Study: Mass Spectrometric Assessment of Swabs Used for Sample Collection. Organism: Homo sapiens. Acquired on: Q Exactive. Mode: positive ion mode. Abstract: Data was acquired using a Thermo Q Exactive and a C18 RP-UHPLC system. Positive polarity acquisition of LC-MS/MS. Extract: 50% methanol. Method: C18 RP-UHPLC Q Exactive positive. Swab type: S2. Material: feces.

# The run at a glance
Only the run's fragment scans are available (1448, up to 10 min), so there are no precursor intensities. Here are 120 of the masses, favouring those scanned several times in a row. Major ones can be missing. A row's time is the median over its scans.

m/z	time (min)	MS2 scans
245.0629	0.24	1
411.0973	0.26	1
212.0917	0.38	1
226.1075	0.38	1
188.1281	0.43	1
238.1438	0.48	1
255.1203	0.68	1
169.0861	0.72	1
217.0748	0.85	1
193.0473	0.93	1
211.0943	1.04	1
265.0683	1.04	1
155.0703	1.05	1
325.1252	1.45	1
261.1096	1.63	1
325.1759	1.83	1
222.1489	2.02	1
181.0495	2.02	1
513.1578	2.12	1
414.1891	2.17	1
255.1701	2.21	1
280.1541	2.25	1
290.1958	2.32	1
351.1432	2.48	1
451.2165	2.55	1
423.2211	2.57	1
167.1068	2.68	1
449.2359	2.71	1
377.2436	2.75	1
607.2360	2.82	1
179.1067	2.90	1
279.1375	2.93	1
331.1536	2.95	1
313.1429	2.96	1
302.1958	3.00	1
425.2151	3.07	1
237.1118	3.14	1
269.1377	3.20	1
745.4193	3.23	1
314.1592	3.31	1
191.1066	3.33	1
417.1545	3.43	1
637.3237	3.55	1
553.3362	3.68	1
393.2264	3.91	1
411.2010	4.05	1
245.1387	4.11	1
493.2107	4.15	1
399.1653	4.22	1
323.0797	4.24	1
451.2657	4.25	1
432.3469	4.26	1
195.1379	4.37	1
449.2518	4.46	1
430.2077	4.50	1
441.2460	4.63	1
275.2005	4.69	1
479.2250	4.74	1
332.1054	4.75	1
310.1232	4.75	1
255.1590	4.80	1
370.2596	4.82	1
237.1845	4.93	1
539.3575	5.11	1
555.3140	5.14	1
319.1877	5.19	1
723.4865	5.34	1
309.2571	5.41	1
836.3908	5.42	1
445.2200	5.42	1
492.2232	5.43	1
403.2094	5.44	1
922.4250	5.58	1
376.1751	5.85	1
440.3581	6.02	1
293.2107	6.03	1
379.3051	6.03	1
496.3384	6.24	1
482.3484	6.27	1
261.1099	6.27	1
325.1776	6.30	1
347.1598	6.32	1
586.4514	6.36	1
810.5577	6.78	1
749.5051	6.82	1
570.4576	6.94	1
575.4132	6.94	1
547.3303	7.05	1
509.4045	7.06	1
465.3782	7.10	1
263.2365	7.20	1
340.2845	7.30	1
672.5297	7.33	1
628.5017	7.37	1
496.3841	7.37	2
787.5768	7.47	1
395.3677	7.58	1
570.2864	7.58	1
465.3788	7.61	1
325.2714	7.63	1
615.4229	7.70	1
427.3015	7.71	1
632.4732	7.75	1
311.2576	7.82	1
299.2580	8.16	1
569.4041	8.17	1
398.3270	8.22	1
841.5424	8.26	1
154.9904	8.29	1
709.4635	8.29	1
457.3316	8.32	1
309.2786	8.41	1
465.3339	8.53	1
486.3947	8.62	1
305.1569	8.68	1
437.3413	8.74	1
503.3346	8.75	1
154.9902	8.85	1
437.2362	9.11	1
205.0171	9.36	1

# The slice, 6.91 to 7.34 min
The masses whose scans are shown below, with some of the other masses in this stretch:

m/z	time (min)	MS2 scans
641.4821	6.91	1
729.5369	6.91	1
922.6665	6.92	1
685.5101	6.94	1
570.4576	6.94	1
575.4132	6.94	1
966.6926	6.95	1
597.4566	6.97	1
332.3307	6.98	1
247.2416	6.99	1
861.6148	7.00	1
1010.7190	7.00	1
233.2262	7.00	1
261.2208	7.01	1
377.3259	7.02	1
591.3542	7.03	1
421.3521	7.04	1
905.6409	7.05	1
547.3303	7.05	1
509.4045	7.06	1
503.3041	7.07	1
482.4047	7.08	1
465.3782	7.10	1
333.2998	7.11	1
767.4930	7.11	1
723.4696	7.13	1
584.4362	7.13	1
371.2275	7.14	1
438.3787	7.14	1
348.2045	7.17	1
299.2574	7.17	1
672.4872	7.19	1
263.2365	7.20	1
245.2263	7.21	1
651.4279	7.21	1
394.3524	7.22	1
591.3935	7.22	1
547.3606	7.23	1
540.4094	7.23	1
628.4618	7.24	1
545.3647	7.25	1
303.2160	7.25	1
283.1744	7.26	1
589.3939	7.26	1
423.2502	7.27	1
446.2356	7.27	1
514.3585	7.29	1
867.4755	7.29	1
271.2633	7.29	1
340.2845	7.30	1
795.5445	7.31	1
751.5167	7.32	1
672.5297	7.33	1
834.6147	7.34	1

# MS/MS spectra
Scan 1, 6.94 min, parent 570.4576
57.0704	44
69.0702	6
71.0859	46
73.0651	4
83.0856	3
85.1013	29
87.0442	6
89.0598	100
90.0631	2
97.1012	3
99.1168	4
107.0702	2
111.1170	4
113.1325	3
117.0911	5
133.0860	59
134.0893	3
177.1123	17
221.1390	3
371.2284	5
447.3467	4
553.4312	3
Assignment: [M+NH4]+ of C29H60O9; a weak lead is CCCCCCCCCCCCCOCCOCCOCCOCCOCCOCCOCCOCCO or something close to it. Estimated probability 0.52. Class: Organooxygen compounds.
Peak formulas, by exact mass: 371.2284: C16H35O9+; 177.1123: C8H17O4+; 133.0860: C6H13O3+; 117.0911: C6H13O2+; 111.1170: C8H15+; 89.0598: C4H9O2+; 87.0442: C4H7O2+; 85.1013: C6H13+; 73.0651: C4H9O+; 71.0859: C5H11+; 69.0702: C5H9+; 57.0704: C4H9+
Structure candidates for C29H60O9 [M+NH4]+, most likely first: 0.41 CCCCCCCCCCCCCOCCOCCOCCOCCOCCOCCOCCOCCO; 0.10 CC(C)CCCCCCCCCCOCCOCCOCCOCCOCCOCCOCCOCCO; 0.49 not listed

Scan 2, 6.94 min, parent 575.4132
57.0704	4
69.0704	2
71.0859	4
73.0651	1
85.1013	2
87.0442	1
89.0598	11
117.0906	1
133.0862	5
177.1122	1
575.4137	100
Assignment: Elutes with scan 1, and the two masses fit one molecule, C29H60O9, as [M+NH4]+ there and [M+Na]+ here. [M+Na]+ of C29H60O9; a weak lead is CCCCCCCCCCCCCOCCOCCOCCOCCOCCOCCOCCOCCO or something close to it. Estimated probability 0.52. Class: Organooxygen compounds. This ion alone may not settle the call.
Peak formulas, by exact mass: 575.4137: precursor; 177.1122: C8H17O4+; 133.0862: C6H13O3+; 117.0906: C6H13O2+; 89.0598: C4H9O2+; 87.0442: C4H7O2+; 85.1013: C6H13+; 73.0651: C4H9O+; 71.0859: C5H11+; 69.0704: C5H9+; 57.0704: C4H9+

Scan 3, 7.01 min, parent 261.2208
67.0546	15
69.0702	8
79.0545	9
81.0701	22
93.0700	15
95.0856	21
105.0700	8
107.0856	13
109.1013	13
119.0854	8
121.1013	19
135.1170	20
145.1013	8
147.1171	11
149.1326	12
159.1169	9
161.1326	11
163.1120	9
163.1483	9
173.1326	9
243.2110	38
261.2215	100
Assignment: Tentatively the lipid FA 18:3 (C18H30O2, [M+H-H2O]+). Estimated probability 0.53.
Peak formulas, by exact mass: 261.2215: precursor; 243.2110: C18H27+ (loss of H2O); 173.1326: C13H17+ (loss of C5H12O); 163.1483: C12H19+ (loss of C6H10O); 163.1120: C11H15O+ (loss of C7H14); 161.1326: C12H17+; 159.1169: C12H15+; 149.1326: C11H17+; 147.1171: C11H15+; 145.1013: C11H13+; 135.1170: C10H15+; 121.1013: C9H13+; 119.0854: C9H11+; 109.1013: C8H13+; 107.0856: C8H11+; 105.0700: C8H9+; 95.0856: C7H11+; 93.0700: C7H9+; 81.0701: C6H9+; 79.0545: C6H7+; 69.0702: C5H9+; 67.0546: C5H7+

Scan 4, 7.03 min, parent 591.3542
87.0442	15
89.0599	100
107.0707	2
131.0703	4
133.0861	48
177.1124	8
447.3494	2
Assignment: Fragments with one fitting formula: 133.0861 C6H13O3+, 89.0599 C4H9O2+, 87.0442 C4H7O2+. Commonly read as 133.0861 (polyethylene glycol unit), 89.0599 (polyethylene glycol unit), though other structures fit. Formula candidates: C33H51O9+, score 0.23.

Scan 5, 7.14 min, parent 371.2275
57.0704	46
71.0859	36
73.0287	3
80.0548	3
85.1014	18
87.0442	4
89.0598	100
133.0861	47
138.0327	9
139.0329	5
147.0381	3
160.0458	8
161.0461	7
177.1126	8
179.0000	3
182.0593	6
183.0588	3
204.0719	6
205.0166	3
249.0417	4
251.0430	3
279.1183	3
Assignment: Ion formula probably C16H35O9+. Possibly formed in the source. Estimated probability 0.67.
Peak formulas, by exact mass: 177.1126: C8H17O4+; 133.0861: C6H13O3+; 89.0598: C4H9O2+; 87.0442: C4H7O2+; 85.1014: C6H13+; 71.0859: C5H11+; 57.0704: C4H9+

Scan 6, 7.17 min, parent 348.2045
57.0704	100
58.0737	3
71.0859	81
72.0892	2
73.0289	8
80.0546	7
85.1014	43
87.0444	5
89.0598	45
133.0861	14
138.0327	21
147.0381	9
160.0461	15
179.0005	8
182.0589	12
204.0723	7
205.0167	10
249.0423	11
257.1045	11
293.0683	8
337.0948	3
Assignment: Fragments with one fitting formula: 133.0861 C6H13O3+, 89.0598 C4H9O2+, 87.0444 C4H7O2+, 85.1014 C6H13+, 73.0289 C3H5O2+, 71.0859 C5H11+, 57.0704 C4H9+. Commonly read as 89.0598 (polyethylene glycol unit), though other structures fit.

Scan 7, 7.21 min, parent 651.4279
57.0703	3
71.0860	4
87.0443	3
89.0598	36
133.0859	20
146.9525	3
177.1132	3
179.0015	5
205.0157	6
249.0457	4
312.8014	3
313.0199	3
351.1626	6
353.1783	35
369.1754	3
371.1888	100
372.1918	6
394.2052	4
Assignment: Fragments with one fitting formula: 133.0859 C6H13O3+, 89.0598 C4H9O2+. Commonly read as 133.0859 (polyethylene glycol unit), 89.0598 (polyethylene glycol unit), though other structures fit.

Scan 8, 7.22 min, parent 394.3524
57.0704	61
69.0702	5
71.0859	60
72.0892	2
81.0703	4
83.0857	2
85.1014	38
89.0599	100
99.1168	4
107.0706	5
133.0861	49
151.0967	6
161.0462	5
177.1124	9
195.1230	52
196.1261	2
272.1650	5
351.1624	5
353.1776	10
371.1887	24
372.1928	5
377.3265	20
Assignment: Likely formula C21H44O5 ([M+NH4]+, ion C21H48NO5+). Estimated probability 0.98.
Peak formulas, by exact mass: 377.3265: C21H45O5+ (loss of NH3); 195.1230: C8H19O5+; 151.0967: C6H15O4+; 107.0706: C4H11O3+; 85.1014: C6H13+; 71.0859: C5H11+; 69.0702: C5H9+; 57.0704: C4H9+

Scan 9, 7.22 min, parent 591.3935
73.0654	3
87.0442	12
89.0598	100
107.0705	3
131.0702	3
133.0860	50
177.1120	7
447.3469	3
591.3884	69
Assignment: Fragments with one fitting formula: 133.0860 C6H13O3+, 89.0598 C4H9O2+, 87.0442 C4H7O2+. Commonly read as 133.0860 (polyethylene glycol unit), 89.0598 (polyethylene glycol unit), though other structures fit. Formula candidates: C31H59O8S+, score 0.12.

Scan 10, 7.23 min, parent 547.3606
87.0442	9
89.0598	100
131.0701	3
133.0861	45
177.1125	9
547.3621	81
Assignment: Ion formula probably C30H52NaO7+. This spectrum alone may not be enough to confirm it. Estimated probability 0.54.
Peak formulas, by exact mass: 547.3621: precursor; 87.0442: C4H7O2+

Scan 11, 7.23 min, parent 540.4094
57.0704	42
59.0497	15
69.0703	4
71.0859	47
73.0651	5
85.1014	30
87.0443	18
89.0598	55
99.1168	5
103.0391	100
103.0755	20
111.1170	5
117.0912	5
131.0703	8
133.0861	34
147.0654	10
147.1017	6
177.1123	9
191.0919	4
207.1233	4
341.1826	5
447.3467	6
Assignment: [M+NH4]+ of C27H54O9; a weak lead is CCCCCCCCCCCCCOCCOCCOCCOCCOCCOCCOCC(=O)O or something close to it. Estimated probability 0.68. Class: Carboxylic acids and derivatives.
Peak formulas, by exact mass: 207.1233: C9H19O5+; 191.0919: C8H15O5+; 177.1123: C8H17O4+; 147.1017: C7H15O3+; 147.0654: C6H11O4+; 133.0861: C6H13O3+; 131.0703: C6H11O3+; 117.0912: C6H13O2+; 111.1170: C8H15+; 103.0755: C5H11O2+; 103.0391: C4H7O3+; 99.1168: C7H15+; 89.0598: C4H9O2+; 87.0443: C4H7O2+; 85.1014: C6H13+; 73.0651: C4H9O+; 71.0859: C5H11+; 69.0703: C5H9+; 59.0497: C3H7O+; 57.0704: C4H9+

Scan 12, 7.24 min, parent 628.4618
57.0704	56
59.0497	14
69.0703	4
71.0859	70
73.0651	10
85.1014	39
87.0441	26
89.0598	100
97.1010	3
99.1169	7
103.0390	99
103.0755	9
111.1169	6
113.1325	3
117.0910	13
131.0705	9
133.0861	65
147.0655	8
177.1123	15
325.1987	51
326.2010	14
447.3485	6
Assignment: [M+NH4]+ of C31H62O11; a weak lead is CCCCCCCCCCCCCOCCOCCOCCOCCOCCOCCOCCOCCOCC(=O)O or something close to it. Estimated probability 0.57. Class: Carboxylic acids and derivatives.
Peak formulas, by exact mass: 177.1123: C8H17O4+; 147.0655: C6H11O4+; 133.0861: C6H13O3+; 131.0705: C6H11O3+; 117.0910: C6H13O2+; 111.1169: C8H15+; 103.0755: C5H11O2+; 103.0390: C4H7O3+; 99.1169: C7H15+; 89.0598: C4H9O2+; 87.0441: C4H7O2+; 85.1014: C6H13+; 73.0651: C4H9O+; 71.0859: C5H11+; 59.0497: C3H7O+; 57.0704: C4H9+

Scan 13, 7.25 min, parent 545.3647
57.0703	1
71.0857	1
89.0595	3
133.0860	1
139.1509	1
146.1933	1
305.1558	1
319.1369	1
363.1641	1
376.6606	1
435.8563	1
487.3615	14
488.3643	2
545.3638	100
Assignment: Elutes with scan 11, and together they fit one molecule, C27H54O9, as [M+NH4]+ there and [M+Na]+ here. [M+Na]+ of C27H54O9; a weak lead is CCCCCCCCCCCCCOCCOCCOCCOCCOCCOCCOCC(=O)O or something close to it. Estimated probability 0.70. Class: Carboxylic acids and derivatives.
Peak formulas, by exact mass: 545.3638: precursor; 363.1641: C14H28NaO9+; 319.1369: C12H24NaO8+; 133.0860: C6H13O3+; 89.0595: C4H9O2+; 71.0857: C5H11+; 57.0703: C4H9+

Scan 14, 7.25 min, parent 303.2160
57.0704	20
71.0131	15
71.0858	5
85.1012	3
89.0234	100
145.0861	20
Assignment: [M+H]+ of C16H30O5; best candidate, uncertain: dibutyl 2-butoxybutanedioate, CCCCOC(=O)CC(OCCCC)C(=O)OCCCC. Estimated probability 0.60.
Peak formulas, by exact mass: 145.0861: C7H13O3+; 89.0234: C3H5O3+; 71.0858: C5H11+; 71.0131: C3H3O2+; 57.0704: C4H9+
Structure candidates for C16H30O5 [M+H]+, most likely first: 0.60 dibutyl 2-butoxybutanedioate, CCCCOC(=O)CC(OCCCC)C(=O)OCCCC; 0.09 bis(2-methylpropyl) 2-(2-methylpropoxy)butanedioate, CC(C)COC(=O)CC(OCC(C)C)C(=O)OCC(C)C; 0.31 not listed

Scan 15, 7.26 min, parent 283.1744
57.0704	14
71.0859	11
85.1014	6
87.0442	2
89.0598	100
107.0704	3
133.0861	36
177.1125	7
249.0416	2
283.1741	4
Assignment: Likely Hexaethylene glycol, OCCOCCOCCOCCOCCOCCO (C12H26O7, [M+H]+). Estimated probability 0.86. Class: Organooxygen compounds.
Peak formulas, by exact mass: 283.1741: precursor; 177.1125: C8H17O4+ from *CCOCCOCCOCCO; 133.0861: C6H13O3+ from *CCOCCOCCO; 89.0598: C4H9O2+ from *CCOCCO; 85.1014: C6H13+; 71.0859: C5H11+; 57.0704: C4H9+
Structure candidates for C12H26O7 [M+H]+, most likely first: 0.86 Hexaethylene glycol, OCCOCCOCCOCCOCCOCCO; 0.14 not listed

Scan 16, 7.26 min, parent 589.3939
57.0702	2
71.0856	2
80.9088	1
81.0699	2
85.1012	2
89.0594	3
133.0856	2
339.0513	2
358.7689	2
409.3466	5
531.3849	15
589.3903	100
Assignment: Likely formula C29H58O10 ([M+Na]+, ion C29H58NaO10+).

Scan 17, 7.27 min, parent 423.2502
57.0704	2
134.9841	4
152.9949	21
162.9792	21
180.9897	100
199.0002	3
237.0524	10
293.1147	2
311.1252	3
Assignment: [M+H]+ of C20H39O7P; best candidate, uncertain: dibutyl 2-dibutoxyphosphorylbutanedioate, CCCCOC(=O)CC(C(=O)OCCCC)P(=O)(OCCCC)OCCCC. Estimated probability 0.63. Class: Organic phosphonic acids and derivatives.
Peak formulas, by exact mass: 237.0524: C8H14O6P+; 180.9897: C4H6O6P+; 162.9792: C4H4O5P+; 152.9949: C3H6O5P+
Structure candidates for C20H39O7P [M+H]+, most likely first: 0.63 dibutyl 2-dibutoxyphosphorylbutanedioate, CCCCOC(=O)CC(C(=O)OCCCC)P(=O)(OCCCC)OCCCC; 0.37 not listed

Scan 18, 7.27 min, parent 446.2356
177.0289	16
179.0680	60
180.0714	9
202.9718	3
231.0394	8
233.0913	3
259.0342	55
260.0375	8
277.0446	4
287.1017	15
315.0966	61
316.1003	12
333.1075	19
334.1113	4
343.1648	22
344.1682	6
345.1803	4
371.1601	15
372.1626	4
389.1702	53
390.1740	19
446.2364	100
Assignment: Likely formula C20H39O7P ([M+Na]+, ion C20H39NaO7P+). What was isolated is the M+1 isotope of that ion. Estimated probability 0.86.

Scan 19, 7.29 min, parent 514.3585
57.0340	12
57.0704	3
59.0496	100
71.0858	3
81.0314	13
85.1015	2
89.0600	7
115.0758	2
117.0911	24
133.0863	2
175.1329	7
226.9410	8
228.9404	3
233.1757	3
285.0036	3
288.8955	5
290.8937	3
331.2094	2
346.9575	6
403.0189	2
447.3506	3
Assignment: Fragments with one fitting formula: 117.0911 C6H13O2+, 89.0600 C4H9O2+, 59.0496 C3H7O+, 57.0340 C3H5O+. Formula candidates: C24H52NO10+, score 0.39.

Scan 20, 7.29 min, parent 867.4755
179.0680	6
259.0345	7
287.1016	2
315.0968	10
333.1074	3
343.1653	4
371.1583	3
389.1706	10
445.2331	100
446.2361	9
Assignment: Elutes with scan 17, and together they fit one molecule, C20H39O7P, as [M+H]+ there and [2M+Na]+ here. So this ion is probably C40H78NaO14P2+.
Peak formulas, by exact mass: 445.2331: C20H39NaO7P+; 389.1706: C16H31NaO7P+; 343.1653: C15H29NaO5P+; 315.0968: C12H21NaO6P+; 259.0345: C8H13NaO6P+; 179.0680: C8H12NaO3+

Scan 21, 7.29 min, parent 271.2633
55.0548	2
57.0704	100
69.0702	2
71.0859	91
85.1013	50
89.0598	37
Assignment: Likely formula C17H34O2 ([M+H]+, ion C17H35O2+). Estimated probability 0.79.
Peak formulas, by exact mass: 85.1013: C6H13+; 71.0859: C5H11+; 57.0704: C4H9+

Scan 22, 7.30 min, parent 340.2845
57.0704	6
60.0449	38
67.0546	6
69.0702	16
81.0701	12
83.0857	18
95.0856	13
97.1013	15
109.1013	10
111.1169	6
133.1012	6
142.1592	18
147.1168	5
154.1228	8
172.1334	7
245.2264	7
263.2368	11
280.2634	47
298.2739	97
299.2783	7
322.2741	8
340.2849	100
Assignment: Likely formula C20H37NO3 ([M+H]+, ion C20H38NO3+). Estimated probability 0.80. Class: Fatty Acyls.
Peak formulas, by exact mass: 340.2849: precursor; 322.2741: C20H36NO2+ (loss of H2O); 298.2739: C18H36NO2+ (loss of C2H2O); 280.2634: C18H34NO+ (loss of C2H4O2); 263.2368: C18H31O+ (loss of C2H7NO2); 245.2264: C18H29+; 172.1334: C9H18NO2+; 154.1228: C9H16NO+; 147.1168: C11H15+; 142.1592: C9H20N+; 133.1012: C10H13+; 111.1169: C8H15+; 109.1013: C8H13+; 97.1013: C7H13+; 95.0856: C7H11+; 83.0857: C6H11+; 81.0701: C6H9+; 69.0702: C5H9+; 67.0546: C5H7+; 60.0449: C2H6NO+; 57.0704: C4H9+

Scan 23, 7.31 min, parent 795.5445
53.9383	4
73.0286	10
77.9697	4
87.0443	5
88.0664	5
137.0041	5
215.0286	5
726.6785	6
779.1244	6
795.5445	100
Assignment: Ion formula probably C39H80NaO14+. This ion alone may not settle the call.

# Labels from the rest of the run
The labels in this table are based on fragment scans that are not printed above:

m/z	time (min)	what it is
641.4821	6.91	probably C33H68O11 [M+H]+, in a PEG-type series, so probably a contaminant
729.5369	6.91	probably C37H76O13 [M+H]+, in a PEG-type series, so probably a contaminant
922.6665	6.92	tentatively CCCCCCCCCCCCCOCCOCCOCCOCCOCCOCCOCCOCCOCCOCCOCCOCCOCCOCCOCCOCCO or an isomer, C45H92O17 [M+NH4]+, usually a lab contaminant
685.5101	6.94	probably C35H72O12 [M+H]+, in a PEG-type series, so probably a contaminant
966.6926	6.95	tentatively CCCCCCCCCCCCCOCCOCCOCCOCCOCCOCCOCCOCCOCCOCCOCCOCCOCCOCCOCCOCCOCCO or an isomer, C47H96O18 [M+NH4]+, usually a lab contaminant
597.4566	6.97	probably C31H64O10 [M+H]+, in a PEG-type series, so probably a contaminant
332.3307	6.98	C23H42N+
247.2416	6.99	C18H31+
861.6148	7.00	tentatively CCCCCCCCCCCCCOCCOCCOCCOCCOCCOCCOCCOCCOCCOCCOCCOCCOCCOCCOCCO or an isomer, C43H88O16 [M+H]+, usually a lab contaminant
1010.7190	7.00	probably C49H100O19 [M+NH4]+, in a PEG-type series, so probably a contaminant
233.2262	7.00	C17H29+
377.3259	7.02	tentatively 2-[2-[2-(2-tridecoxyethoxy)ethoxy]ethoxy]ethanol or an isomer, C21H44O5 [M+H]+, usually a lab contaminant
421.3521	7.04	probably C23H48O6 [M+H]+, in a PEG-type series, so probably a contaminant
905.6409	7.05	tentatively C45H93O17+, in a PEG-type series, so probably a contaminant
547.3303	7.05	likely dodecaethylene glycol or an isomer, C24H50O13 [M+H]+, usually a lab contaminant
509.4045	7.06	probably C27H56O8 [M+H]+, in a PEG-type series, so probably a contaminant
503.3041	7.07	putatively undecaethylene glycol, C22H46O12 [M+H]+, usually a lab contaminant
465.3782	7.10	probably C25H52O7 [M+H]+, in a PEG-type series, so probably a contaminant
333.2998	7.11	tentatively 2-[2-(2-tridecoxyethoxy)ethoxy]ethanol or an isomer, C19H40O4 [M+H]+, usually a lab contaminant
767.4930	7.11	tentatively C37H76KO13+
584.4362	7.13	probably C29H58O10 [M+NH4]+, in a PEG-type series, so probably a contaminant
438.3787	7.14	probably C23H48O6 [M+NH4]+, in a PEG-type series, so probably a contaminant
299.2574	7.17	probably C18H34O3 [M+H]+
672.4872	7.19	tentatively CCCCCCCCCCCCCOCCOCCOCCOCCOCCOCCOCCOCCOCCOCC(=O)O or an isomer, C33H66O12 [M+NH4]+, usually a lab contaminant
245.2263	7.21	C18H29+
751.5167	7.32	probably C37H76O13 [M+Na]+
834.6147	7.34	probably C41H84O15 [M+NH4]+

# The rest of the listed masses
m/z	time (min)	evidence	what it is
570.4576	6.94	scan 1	tentatively CCCCCCCCCCCCCOCCOCCOCCOCCOCCOCCOCCOCCO or an isomer, C29H60O9 [M+NH4]+, usually a lab contaminant
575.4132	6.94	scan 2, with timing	probably [M+Na]+ of the molecule that gives 570.4576 (tentatively CCCCCCCCCCCCCOCCOCCOCCOCCOCCOCCOCCOCCO or an isomer), usually a lab contaminant
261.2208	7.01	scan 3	tentatively FA 18:3, C18H30O2 [M+H-H2O]+
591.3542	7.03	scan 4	unlabelled
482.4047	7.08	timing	probably [M+NH4]+ of the molecule that gives 465.3782 (C25H52O7), in a PEG-type series, so probably a contaminant
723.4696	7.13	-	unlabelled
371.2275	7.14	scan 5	tentatively C16H35O9+
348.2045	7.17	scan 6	unlabelled
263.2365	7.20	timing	probably [M+H-2H2O]+ of the molecule that gives 299.2574 (C18H34O3)
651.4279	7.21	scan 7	unlabelled
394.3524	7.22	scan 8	probably C21H44O5 [M+NH4]+, in a PEG-type series, so probably a contaminant
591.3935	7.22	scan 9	unlabelled
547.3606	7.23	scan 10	tentatively C30H52NaO7+
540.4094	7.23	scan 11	tentatively CCCCCCCCCCCCCOCCOCCOCCOCCOCCOCCOCC(=O)O or an isomer, C27H54O9 [M+NH4]+, usually a lab contaminant
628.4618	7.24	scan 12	tentatively CCCCCCCCCCCCCOCCOCCOCCOCCOCCOCCOCCOCCOCC(=O)O or an isomer, C31H62O11 [M+NH4]+, usually a lab contaminant
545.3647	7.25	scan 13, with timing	probably [M+Na]+ of the molecule that gives 540.4094 (tentatively CCCCCCCCCCCCCOCCOCCOCCOCCOCCOCCOCC(=O)O or an isomer), usually a lab contaminant
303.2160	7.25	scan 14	tentatively dibutyl 2-butoxybutanedioate, C16H30O5 [M+H]+, usually a lab contaminant
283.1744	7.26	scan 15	likely Hexaethylene glycol, C12H26O7 [M+H]+, usually a lab contaminant
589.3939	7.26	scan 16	probably C29H58O10 [M+Na]+
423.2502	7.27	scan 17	tentatively dibutyl 2-dibutoxyphosphorylbutanedioate, C20H39O7P [M+H]+, usually a lab contaminant
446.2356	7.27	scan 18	perhaps an isotope peak of C20H39NaO7P+
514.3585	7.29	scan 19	unlabelled
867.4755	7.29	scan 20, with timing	probably [2M+Na]+ of the molecule that gives 423.2502 (tentatively dibutyl 2-dibutoxyphosphorylbutanedioate), usually a lab contaminant
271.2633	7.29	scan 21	probably C17H34O2 [M+H]+
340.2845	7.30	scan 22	probably C20H37NO3 [M+H]+
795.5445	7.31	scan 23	tentatively C39H80NaO14+
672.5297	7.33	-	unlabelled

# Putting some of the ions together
- At 6.94 min, 2 masses probably come from one molecule, tentatively CCCCCCCCCCCCCOCCOCCOCCOCCOCCOCCOCCOCCO or an isomer (C29H60O9), usually a lab contaminant: 570.4576 [M+NH4]+ and 575.4132 [M+Na]+.
- At 7.10 min, 2 masses probably come from one molecule, C25H52O7, in a PEG-type series, so probably a contaminant: 465.3782 [M+H]+ and 482.4047 [M+NH4]+.
- At 7.17 min, 2 masses probably come from one molecule, C18H34O3: 299.2574 [M+H]+ and 263.2365 [M+H-2H2O]+.
- At 7.23 min, 2 masses probably come from one molecule, tentatively CCCCCCCCCCCCCOCCOCCOCCOCCOCCOCCOCC(=O)O or an isomer (C27H54O9), usually a lab contaminant: 540.4094 [M+NH4]+ and 545.3647 [M+Na]+.
- At 7.27 min, 2 masses probably come from one molecule, tentatively dibutyl 2-dibutoxyphosphorylbutanedioate (C20H39O7P), usually a lab contaminant: 423.2502 [M+H]+ and 867.4755 [2M+Na]+.